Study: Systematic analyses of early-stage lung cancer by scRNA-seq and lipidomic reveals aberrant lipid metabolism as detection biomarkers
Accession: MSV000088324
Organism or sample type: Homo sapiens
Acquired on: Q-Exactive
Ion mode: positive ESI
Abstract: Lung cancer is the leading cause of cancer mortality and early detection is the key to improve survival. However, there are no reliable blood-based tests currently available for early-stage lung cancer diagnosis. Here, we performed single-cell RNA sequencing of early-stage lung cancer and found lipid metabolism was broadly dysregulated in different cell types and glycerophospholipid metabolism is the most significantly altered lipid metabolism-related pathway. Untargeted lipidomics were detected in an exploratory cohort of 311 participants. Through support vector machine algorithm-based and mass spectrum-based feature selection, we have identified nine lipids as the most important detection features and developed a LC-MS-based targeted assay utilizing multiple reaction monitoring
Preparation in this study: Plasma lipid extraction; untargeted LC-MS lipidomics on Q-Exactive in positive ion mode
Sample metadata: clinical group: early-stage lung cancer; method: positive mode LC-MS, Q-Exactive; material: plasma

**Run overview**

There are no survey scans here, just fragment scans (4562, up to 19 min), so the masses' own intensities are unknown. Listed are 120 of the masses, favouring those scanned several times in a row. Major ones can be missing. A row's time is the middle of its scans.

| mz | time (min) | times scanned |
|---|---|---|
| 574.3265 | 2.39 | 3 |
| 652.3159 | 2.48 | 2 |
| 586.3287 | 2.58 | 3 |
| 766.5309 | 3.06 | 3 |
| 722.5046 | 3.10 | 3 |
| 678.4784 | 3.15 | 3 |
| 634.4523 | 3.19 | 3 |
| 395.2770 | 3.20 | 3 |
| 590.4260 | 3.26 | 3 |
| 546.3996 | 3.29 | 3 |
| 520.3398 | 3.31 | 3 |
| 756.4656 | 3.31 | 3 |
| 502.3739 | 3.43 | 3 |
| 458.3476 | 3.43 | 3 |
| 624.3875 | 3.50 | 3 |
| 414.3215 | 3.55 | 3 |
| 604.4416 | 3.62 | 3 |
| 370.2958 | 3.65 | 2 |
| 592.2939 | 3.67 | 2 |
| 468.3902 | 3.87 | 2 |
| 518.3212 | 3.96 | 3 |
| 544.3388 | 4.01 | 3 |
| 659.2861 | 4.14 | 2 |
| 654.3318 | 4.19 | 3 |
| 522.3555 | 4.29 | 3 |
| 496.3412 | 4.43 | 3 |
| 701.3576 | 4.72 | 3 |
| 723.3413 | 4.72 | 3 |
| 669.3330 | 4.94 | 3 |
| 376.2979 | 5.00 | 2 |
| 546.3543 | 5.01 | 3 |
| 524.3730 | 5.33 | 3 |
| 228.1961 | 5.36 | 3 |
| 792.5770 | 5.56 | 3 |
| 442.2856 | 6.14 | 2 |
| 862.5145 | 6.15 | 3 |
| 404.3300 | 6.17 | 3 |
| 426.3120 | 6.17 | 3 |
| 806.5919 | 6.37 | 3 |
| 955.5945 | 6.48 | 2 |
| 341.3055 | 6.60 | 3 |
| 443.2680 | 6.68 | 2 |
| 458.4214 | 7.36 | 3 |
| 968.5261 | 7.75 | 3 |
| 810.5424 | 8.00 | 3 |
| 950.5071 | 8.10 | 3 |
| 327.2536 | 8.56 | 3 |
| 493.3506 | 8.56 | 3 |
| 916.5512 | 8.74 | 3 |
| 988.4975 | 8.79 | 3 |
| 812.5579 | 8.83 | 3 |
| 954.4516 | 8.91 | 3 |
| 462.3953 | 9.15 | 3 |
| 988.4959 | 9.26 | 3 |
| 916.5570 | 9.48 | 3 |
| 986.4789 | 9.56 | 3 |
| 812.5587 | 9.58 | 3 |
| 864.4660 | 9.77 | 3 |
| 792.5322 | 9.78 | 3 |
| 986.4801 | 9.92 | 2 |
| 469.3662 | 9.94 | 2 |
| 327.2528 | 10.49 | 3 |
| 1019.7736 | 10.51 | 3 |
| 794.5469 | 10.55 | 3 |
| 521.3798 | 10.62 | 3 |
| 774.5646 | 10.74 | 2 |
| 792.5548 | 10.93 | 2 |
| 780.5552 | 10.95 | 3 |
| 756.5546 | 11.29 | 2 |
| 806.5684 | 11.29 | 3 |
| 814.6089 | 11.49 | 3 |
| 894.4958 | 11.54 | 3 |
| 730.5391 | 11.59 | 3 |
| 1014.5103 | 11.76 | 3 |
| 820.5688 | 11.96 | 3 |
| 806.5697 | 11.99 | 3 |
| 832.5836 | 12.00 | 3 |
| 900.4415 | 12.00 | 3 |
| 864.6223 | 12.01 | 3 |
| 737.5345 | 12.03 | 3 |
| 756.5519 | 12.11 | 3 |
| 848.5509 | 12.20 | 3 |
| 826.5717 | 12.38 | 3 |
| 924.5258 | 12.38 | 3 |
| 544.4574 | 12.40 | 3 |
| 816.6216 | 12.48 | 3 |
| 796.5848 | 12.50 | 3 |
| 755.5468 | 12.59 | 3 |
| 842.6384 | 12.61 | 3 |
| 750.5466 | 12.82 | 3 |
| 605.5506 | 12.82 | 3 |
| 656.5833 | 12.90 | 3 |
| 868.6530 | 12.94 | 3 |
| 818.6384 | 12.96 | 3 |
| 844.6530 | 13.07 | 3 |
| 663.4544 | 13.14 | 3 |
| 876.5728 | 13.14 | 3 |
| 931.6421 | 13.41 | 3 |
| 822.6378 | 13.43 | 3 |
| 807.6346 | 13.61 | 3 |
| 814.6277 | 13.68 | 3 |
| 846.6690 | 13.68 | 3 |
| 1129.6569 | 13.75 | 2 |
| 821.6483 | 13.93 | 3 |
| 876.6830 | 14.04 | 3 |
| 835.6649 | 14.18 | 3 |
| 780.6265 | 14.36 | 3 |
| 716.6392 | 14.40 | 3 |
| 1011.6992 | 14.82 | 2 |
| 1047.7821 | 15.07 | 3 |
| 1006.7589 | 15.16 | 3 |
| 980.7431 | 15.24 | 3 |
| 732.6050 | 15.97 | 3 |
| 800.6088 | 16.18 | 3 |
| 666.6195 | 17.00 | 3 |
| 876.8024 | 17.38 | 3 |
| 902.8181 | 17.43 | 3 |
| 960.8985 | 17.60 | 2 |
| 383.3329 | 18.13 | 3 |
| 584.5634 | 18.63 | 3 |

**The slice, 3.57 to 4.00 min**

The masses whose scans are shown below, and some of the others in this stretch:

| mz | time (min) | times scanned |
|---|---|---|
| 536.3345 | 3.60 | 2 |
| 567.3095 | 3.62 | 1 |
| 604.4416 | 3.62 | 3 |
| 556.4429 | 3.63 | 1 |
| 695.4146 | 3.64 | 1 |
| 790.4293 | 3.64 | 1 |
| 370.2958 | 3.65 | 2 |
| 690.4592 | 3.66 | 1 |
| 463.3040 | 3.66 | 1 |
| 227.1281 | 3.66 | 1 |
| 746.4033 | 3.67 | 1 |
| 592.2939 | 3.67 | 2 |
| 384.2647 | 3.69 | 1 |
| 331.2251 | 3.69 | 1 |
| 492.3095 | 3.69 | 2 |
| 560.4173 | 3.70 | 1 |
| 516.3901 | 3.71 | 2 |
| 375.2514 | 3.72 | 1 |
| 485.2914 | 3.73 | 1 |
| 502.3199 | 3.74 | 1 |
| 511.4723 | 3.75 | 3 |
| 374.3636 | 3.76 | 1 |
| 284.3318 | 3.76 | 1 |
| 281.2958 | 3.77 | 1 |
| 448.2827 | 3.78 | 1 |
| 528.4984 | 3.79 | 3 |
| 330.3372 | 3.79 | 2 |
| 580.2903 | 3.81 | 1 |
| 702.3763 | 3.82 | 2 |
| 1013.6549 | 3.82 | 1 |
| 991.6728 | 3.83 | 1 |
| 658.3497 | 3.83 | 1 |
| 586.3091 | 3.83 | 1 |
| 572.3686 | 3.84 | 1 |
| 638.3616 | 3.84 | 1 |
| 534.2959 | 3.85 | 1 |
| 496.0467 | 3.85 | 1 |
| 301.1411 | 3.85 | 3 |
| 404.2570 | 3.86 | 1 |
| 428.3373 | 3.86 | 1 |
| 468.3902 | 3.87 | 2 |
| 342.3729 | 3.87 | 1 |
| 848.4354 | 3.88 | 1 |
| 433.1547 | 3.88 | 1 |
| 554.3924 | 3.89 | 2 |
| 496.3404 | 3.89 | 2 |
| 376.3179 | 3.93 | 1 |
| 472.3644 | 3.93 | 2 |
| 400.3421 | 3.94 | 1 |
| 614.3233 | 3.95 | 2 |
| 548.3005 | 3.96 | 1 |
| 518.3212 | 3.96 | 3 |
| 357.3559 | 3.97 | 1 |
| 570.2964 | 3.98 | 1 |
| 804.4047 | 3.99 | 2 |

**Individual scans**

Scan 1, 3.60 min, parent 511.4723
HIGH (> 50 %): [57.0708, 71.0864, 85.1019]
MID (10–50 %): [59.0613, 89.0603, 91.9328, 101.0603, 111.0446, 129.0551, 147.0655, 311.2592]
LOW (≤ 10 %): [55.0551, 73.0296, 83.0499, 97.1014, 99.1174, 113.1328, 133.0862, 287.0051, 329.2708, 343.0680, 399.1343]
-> Composition C32H63O4+; not identified further. (p = 0.99). Likely class: Fatty Acyls.
Fragment ions: 329.2708: C19H37O4+ | 311.2592: C19H35O3+ | 147.0655: C6H11O4+ | 129.0551: C6H9O3+ | 113.1328: C8H17+ | 111.0446: C6H7O2+ | 101.0603: C5H9O2+ | 99.1174: C7H15+ | 85.1019: C6H13+ | 83.0499: C5H7O+ | 71.0864: C5H11+ | 57.0708: C4H9+ | 55.0551: C4H7+

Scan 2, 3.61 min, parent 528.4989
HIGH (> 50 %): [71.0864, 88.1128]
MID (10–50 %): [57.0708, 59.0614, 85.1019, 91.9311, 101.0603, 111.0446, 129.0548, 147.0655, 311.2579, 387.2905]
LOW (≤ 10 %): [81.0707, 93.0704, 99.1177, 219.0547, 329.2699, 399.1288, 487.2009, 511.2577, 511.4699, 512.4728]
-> Composition C32H66NO4+; not identified further. (p = 0.99). Likely class: Fatty Acyls.
Fragment ions: 329.2699: C19H37O4+ | 147.0655: C6H11O4+ | 129.0548: C6H9O3+ | 111.0446: C6H7O2+ | 101.0603: C5H9O2+ | 85.1019: C6H13+ | 71.0864: C5H11+ | 57.0708: C4H9+

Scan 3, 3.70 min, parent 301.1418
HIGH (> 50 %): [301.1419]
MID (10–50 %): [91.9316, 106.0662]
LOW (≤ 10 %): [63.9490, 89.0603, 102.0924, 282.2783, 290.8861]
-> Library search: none. No confident formula. Small ions: 106.0662 C7H8N+, 89.0603 C4H9O2+.

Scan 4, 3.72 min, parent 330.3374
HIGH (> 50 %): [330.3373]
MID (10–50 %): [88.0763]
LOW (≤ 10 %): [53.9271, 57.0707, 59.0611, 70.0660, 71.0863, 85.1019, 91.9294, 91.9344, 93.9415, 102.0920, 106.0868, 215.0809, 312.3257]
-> Composition C20H44NO2+; not identified further. (p = 1.00).
Fragment ions: 330.3373: C20H44NO2+ (precursor) | 312.3257: C20H42NO+ (H2O lost) | 85.1019: C6H13+ | 71.0863: C5H11+ | 57.0707: C4H9+

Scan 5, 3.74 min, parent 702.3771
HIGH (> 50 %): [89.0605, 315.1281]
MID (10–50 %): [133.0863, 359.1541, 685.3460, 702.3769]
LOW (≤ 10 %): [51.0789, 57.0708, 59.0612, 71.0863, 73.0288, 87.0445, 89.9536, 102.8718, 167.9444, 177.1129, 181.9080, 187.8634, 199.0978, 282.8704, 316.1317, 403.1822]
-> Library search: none. No confident formula. Small ions: 89.0605 C4H9O2+, 87.0445 C4H7O2+, 71.0863 C5H11+, 59.0612 C2H7N2+, 57.0708 C4H9+.

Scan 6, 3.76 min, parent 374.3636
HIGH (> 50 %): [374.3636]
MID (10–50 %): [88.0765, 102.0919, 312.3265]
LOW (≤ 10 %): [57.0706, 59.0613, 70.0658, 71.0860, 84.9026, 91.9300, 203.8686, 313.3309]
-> Tentatively 2-[hexadecyl-[2-(2-hydroxyethoxy)ethyl]amino]ethanol, CCCCCCCCCCCCCCCCN(CCO)CCOCCO or a related isomer (C22H47NO3, [M+H]+). (p = 0.61).
Fragment ions: 374.3636: C22H48NO3+ (precursor) | 312.3265: C20H42NO+ (C2H6O2 lost) | 102.0919: C5H12NO+ | 88.0765: C4H10NO+ | 70.0658: C4H8N+ | 57.0706: C4H9+

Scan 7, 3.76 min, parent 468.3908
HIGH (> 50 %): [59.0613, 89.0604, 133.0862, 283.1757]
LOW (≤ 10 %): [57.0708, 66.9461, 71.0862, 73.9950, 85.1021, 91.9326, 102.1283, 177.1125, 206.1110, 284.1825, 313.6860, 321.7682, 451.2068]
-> Likely formula C24H50O7 ([M+NH4]+, ion C24H54NO7+). (p = 0.98). Likely class: Organooxygen compounds.
Possible structures for C24H50O7 [M+NH4]+ (probability): 0.18 Hexaethylene glycol monododecyl ether, CCCCCCCCCCCCOCCOCCOCCOCCOCCOCCO | 0.05 CCCCCCCCCCC(C)OCCOCCOCCOCCOCCOCCO (in silico) | 0.04 CC(C)CC(C)CC(CC(C)C)OCCOCCOCCOCCOCCOCCO | 0.73 not listed
Fragment ions: 283.1757: C12H27O7+ | 85.1021: C6H13+ | 71.0862: C5H11+ | 57.0708: C4H9+

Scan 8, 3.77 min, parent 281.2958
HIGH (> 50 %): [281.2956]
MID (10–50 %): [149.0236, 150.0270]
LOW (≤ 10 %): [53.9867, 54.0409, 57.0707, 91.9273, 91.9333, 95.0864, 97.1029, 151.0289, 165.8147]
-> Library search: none. No confident formula. Small ions: 97.1029 C7H13+, 95.0864 C7H11+, 57.0707 C4H9+.

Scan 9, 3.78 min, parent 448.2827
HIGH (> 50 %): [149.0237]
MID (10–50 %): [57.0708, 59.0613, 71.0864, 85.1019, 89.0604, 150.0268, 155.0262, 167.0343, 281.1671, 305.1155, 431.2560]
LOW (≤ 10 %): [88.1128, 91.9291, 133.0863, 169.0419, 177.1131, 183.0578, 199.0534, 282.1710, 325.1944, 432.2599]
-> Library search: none. No confident formula. Neutral losses: NH3 to 431.2560. Small ions: 89.0604 C4H9O2+, 85.1019 C6H13+, 71.0864 C5H11+, 59.0613 C2H7N2+, 57.0708 C4H9+.

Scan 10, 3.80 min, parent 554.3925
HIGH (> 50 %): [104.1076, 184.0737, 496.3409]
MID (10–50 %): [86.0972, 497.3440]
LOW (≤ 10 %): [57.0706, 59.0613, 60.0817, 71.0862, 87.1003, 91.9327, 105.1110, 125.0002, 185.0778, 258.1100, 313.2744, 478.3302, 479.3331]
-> Likely formula C26H53N2O7P ([M+NH4]+, ion C26H57N3O7P+). (p = 0.72).
Fragment ions: 496.3409: C24H51NO7P+ (C2H6N2 lost) | 478.3302: C24H49NO6P+ (C2H8N2O lost) | 104.1076: C5H14NO+ | 86.0972: C5H12N+ | 60.0817: C3H10N+

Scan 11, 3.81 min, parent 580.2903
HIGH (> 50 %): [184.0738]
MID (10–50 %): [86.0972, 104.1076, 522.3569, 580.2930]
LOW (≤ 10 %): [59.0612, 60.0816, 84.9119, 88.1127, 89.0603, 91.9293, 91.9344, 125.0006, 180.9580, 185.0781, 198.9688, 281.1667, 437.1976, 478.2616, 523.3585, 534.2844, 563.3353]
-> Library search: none. No confident formula. Small ions: 104.1076 C5H14NO+, 86.0972 C5H12N+.

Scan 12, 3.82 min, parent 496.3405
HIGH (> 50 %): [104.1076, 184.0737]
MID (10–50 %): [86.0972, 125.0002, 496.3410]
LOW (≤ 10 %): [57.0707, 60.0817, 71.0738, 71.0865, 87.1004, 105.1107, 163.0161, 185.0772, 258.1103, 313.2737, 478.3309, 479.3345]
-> [M+H]+ of LPC 16:0, C24H50NO7P (rule-based lipid annotation).
Fragment ions: 496.3410: C24H51NO7P+ (precursor) | 478.3309: C24H49NO6P+ (H2O lost) | 184.0737: C5H15NO4P+ | 125.0002: C2H6O4P+ | 104.1076: C5H14NO+ | 86.0972: C5H12N+ | 60.0817: C3H10N+

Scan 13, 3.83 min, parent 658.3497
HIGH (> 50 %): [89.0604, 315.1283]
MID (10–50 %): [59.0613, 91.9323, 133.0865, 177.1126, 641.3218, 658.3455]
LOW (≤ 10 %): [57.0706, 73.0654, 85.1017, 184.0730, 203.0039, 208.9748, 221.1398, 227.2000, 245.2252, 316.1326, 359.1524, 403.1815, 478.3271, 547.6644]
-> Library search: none. No confident formula. Small ions: 89.0604 C4H9O2+, 59.0613 C2H7N2+.

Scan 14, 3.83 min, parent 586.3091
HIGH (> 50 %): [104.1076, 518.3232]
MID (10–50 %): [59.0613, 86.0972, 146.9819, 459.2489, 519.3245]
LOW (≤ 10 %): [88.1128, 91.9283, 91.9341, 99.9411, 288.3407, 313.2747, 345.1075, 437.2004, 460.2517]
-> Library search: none. No confident formula. Small ions: 104.1076 C5H14NO+, 88.1128 C5H14N+, 86.0972 C5H12N+, 59.0613 C2H7N2+.

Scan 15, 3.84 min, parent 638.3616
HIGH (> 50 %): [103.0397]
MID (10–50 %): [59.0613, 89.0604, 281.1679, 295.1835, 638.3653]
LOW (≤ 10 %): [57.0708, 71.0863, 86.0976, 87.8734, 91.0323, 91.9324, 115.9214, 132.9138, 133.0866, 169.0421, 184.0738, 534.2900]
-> Ion formula probably C31H57ClNO10+. (p = 0.61).
Possible structures for C31H53ClO10 [M+NH4]+ (probability): 0.19 CCCCCCCCCc1ccc(OCCOCCOCCOCCOCCOCCOCCOCC(=O)O)c(Cl)c1 (in silico) | 0.81 not listed
Fragment ions: 638.3653: C31H57ClNO10+ (precursor) | 534.2900: C26H45ClNO8+ | 295.1835: C18H28ClO+ | 281.1679: C17H26ClO+ | 169.0421: C9H10ClO+ | 133.0866: C6H13O3+ | 103.0397: C4H7O3+ | 91.0323: C4H8Cl+ | 89.0604: C4H9O2+ | 71.0863: C5H11+ | 57.0708: C4H9+

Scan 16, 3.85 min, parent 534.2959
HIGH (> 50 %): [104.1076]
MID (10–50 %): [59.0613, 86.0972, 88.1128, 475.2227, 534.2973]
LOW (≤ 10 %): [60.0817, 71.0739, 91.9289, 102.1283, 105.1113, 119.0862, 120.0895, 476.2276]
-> Comes out with scan 12, and the two masses fit one molecule, C24H50NO7P, as [M+H]+ there and [M+K]+ here. Likely the lipid LPC 16:0 (C24H50NO7P, [M+K]+). (p = 0.83).
Fragment ions: 534.2973: C24H50KNO7P+ (precursor) | 475.2227: C21H41KO7P+ (C3H9N lost) | 119.0862: C9H11+ | 104.1076: C5H14NO+ | 88.1128: C5H14N+ | 86.0972: C5H12N+

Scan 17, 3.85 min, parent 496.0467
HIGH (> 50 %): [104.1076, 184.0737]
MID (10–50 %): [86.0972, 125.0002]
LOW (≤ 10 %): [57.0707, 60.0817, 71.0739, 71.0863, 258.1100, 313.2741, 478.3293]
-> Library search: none. No confident formula. Small ions: 104.1076 C5H14NO+, 86.0972 C5H12N+, 60.0817 C3H10N+.

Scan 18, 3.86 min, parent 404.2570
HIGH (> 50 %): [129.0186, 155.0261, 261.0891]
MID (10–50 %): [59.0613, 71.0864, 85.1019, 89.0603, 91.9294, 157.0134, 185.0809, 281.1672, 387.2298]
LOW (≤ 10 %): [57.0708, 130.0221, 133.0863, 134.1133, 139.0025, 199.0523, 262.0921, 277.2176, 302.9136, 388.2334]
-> Likely formula C21H35ClO4 ([M+NH4]+, ion C21H39ClNO4+). A better scan would help confirm this. (p = 0.89).
Possible structures for C21H35ClO4 [M+NH4]+ (probability): 0.07 2-[2-[2-(2-chloro-4-nonylphenoxy)ethoxy]ethoxy]ethanol, CCCCCCCCCc1ccc(OCCOCCOCCO)c(Cl)c1 | 0.07 CCCCCCC(C)(C)c1ccc(OCCOCCOCCO)c(Cl)c1 (in silico) | 0.86 not listed
Fragment ions: 387.2298: C21H36ClO4+ (NH3 lost) | 277.2176: C18H29O2+ | 261.0891: C12H18ClO4+ | 199.0523: C10H12ClO2+ | 185.0809: C9H13O4+ | 155.0261: C8H8ClO+ | 129.0186: C5H5O4+ | 85.1019: C6H13+ | 71.0864: C5H11+ | 57.0708: C4H9+

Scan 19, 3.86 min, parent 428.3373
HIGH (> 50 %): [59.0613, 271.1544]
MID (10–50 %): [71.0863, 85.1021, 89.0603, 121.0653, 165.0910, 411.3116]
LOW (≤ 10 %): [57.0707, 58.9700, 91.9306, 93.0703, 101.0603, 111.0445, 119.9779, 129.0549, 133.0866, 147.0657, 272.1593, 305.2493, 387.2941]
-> Likely formula C24H42O5 ([M+NH4]+, ion C24H46NO5+). (p = 0.95).
Fragment ions: 411.3116: C24H43O5+ (NH3 lost) | 271.1544: C14H23O5+ | 165.0910: C10H13O2+ | 129.0549: C6H9O3+ | 121.0653: C8H9O+ | 85.1021: C6H13+ | 71.0863: C5H11+

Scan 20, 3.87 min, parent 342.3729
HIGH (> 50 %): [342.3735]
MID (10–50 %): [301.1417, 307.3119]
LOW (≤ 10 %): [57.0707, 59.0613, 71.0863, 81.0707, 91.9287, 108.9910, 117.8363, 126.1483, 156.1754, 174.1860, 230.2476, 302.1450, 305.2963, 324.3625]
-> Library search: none. No confident formula. Small ions: 174.1860 C10H24NO+, 156.1754 C10H22N+, 81.0707 C6H9+, 71.0863 C5H11+, 59.0613 C2H7N2+, 57.0707 C4H9+.

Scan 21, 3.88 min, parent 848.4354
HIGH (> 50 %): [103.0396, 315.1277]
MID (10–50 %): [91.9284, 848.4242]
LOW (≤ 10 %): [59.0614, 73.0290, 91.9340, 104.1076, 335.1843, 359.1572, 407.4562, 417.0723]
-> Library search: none. No confident formula. Small ions: 104.1076 C5H14NO+, 103.0396 C4H7O3+.

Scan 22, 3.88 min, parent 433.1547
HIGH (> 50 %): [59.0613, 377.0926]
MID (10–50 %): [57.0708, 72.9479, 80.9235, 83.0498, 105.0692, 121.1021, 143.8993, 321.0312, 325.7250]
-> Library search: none. Formula candidates: C20H25N4O5S+, score 0.18; C23H22ClN6O+, score 0.13; C28H21N2O3+, score 0.12. Neutral losses: C4H8 to 377.0926. Small ions: 121.1021 C9H13+, 59.0613 C2H7N2+, 57.0708 C4H9+.

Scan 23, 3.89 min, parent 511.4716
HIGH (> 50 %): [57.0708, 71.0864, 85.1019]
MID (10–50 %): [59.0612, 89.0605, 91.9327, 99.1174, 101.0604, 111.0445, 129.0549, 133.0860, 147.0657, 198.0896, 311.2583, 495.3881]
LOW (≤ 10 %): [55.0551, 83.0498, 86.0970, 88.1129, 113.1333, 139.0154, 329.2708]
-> Composition C32H63O4+; not identified further. (p = 0.99). Likely class: Fatty Acyls.
Fragment ions: 329.2708: C19H37O4+ | 311.2583: C19H35O3+ | 147.0657: C6H11O4+ | 129.0549: C6H9O3+ | 113.1333: C8H17+ | 111.0445: C6H7O2+ | 101.0604: C5H9O2+ | 99.1174: C7H15+ | 85.1019: C6H13+ | 83.0498: C5H7O+ | 71.0864: C5H11+ | 57.0708: C4H9+ | 55.0551: C4H7+

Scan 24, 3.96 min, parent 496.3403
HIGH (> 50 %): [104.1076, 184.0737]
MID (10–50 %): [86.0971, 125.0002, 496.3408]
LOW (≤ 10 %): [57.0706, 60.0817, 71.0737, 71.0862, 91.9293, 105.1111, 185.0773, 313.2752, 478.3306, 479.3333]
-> Lipid: LPC 16:0 (C24H50NO7P, [M+H]+). The spectrum gives chain length, not branching or attachment site.
Fragment ions: 496.3408: C24H51NO7P+ (precursor) | 478.3306: C24H49NO6P+ (H2O lost) | 184.0737: C5H15NO4P+ | 125.0002: C2H6O4P+ | 104.1076: C5H14NO+ | 86.0971: C5H12N+ | 60.0817: C3H10N+

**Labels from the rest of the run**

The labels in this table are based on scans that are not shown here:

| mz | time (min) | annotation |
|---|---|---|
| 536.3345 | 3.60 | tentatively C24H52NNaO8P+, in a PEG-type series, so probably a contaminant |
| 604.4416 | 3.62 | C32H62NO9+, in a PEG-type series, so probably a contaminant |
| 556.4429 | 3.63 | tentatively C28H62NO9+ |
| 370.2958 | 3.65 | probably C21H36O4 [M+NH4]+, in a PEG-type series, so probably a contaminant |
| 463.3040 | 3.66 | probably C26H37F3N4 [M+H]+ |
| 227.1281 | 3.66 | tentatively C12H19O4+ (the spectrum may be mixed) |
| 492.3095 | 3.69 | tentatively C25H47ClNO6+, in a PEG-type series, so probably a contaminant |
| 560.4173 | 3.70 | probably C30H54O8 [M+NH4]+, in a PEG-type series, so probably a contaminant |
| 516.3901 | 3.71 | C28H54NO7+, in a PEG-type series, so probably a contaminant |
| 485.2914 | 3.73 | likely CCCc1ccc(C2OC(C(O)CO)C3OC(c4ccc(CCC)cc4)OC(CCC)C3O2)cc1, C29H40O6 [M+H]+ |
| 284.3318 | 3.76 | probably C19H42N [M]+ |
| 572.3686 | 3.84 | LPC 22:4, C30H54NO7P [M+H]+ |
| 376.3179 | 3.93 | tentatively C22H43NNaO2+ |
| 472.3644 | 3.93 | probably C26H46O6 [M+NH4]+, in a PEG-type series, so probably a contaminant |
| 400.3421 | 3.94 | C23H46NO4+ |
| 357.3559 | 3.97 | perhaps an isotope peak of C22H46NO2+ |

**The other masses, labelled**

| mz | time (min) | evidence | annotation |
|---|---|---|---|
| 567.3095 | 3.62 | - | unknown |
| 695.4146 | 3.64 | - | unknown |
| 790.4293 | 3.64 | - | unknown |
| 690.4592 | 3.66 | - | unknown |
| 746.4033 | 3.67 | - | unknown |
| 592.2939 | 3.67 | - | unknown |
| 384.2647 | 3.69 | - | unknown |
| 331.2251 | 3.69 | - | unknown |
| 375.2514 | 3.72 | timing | probably [M+Na]+ of the molecule that gives 370.2958 (C21H36O4), in a PEG-type series, so probably a contaminant |
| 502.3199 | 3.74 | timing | probably [M+NH4]+ of the molecule that gives 485.2914 (C29H40O6) |
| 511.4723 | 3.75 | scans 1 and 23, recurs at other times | C32H63O4+ (perhaps background, or a peak's tail) |
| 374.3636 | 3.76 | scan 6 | tentatively 2-[hexadecyl-[2-(2-hydroxyethoxy)ethyl]amino]ethanol or an isomer, C22H47NO3 [M+H]+, usually a lab contaminant |
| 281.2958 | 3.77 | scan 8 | unknown |
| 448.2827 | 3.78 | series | probably an ethoxylated polymer, one of a series with steps of C2H4O |
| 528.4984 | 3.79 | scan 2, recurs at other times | C32H66NO4+ (perhaps background, or a peak's tail) |
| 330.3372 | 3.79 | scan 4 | C20H44NO2+ |
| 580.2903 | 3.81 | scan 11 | unknown |
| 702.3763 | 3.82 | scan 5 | unknown |
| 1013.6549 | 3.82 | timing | probably [2M+Na]+ of the molecule that gives 496.3404 (LPC 16:0) |
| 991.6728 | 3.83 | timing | probably [2M+H]+ of the molecule that gives 496.3404 (LPC 16:0) |
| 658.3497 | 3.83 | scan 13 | unknown |
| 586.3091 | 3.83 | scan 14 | unknown |
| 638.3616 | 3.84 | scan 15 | tentatively C31H57ClNO10+ |
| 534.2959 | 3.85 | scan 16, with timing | probably [M+K]+ of the molecule that gives 496.3404 (LPC 16:0) |
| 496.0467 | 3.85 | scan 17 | unknown |
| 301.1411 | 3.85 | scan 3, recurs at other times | unknown (perhaps background, or a peak's tail) |
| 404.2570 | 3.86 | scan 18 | probably C21H35ClO4 [M+NH4]+, in a PEG-type series, so probably a contaminant |
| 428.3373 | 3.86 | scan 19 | probably C24H42O5 [M+NH4]+, in a PEG-type series, so probably a contaminant |
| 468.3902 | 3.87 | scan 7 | probably C24H50O7 [M+NH4]+ |
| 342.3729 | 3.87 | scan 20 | unknown |
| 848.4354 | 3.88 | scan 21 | unknown |
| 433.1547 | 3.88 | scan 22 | unknown |
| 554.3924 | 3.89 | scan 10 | probably C26H53N2O7P [M+NH4]+ |
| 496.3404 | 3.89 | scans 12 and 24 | LPC 16:0, C24H50NO7P [M+H]+ |
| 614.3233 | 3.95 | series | probably an ethoxylated polymer, one of a series with steps of C2H4O |
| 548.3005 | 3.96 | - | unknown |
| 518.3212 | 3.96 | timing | probably [M+Na]+ of the molecule that gives 496.3404 (LPC 16:0) |
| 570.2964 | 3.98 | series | probably an ethoxylated polymer, one of a series with steps of C2H4O |
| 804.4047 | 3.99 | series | probably an ethoxylated polymer, one of a series with steps of C2H4O |

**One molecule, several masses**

- At 3.65 min, 2 masses probably come from one molecule, C21H36O4, in a PEG-type series, so probably a contaminant: 370.2958 [M+NH4]+ and 375.2514 [M+Na]+.
- At 3.73 min, 2 masses probably come from one molecule, likely CCCc1ccc(C2OC(C(O)CO)C3OC(c4ccc(CCC)cc4)OC(CCC)C3O2)cc1 (C29H40O6): 485.2914 [M+H]+ and 502.3199 [M+NH4]+.
- At 3.89 min, 5 masses probably come from one molecule, LPC 16:0 (C24H50NO7P): 496.3404 [M+H]+, 518.3212 [M+Na]+, 534.2959 [M+K]+, 991.6728 [2M+H]+ and 1013.6549 [2M+Na]+.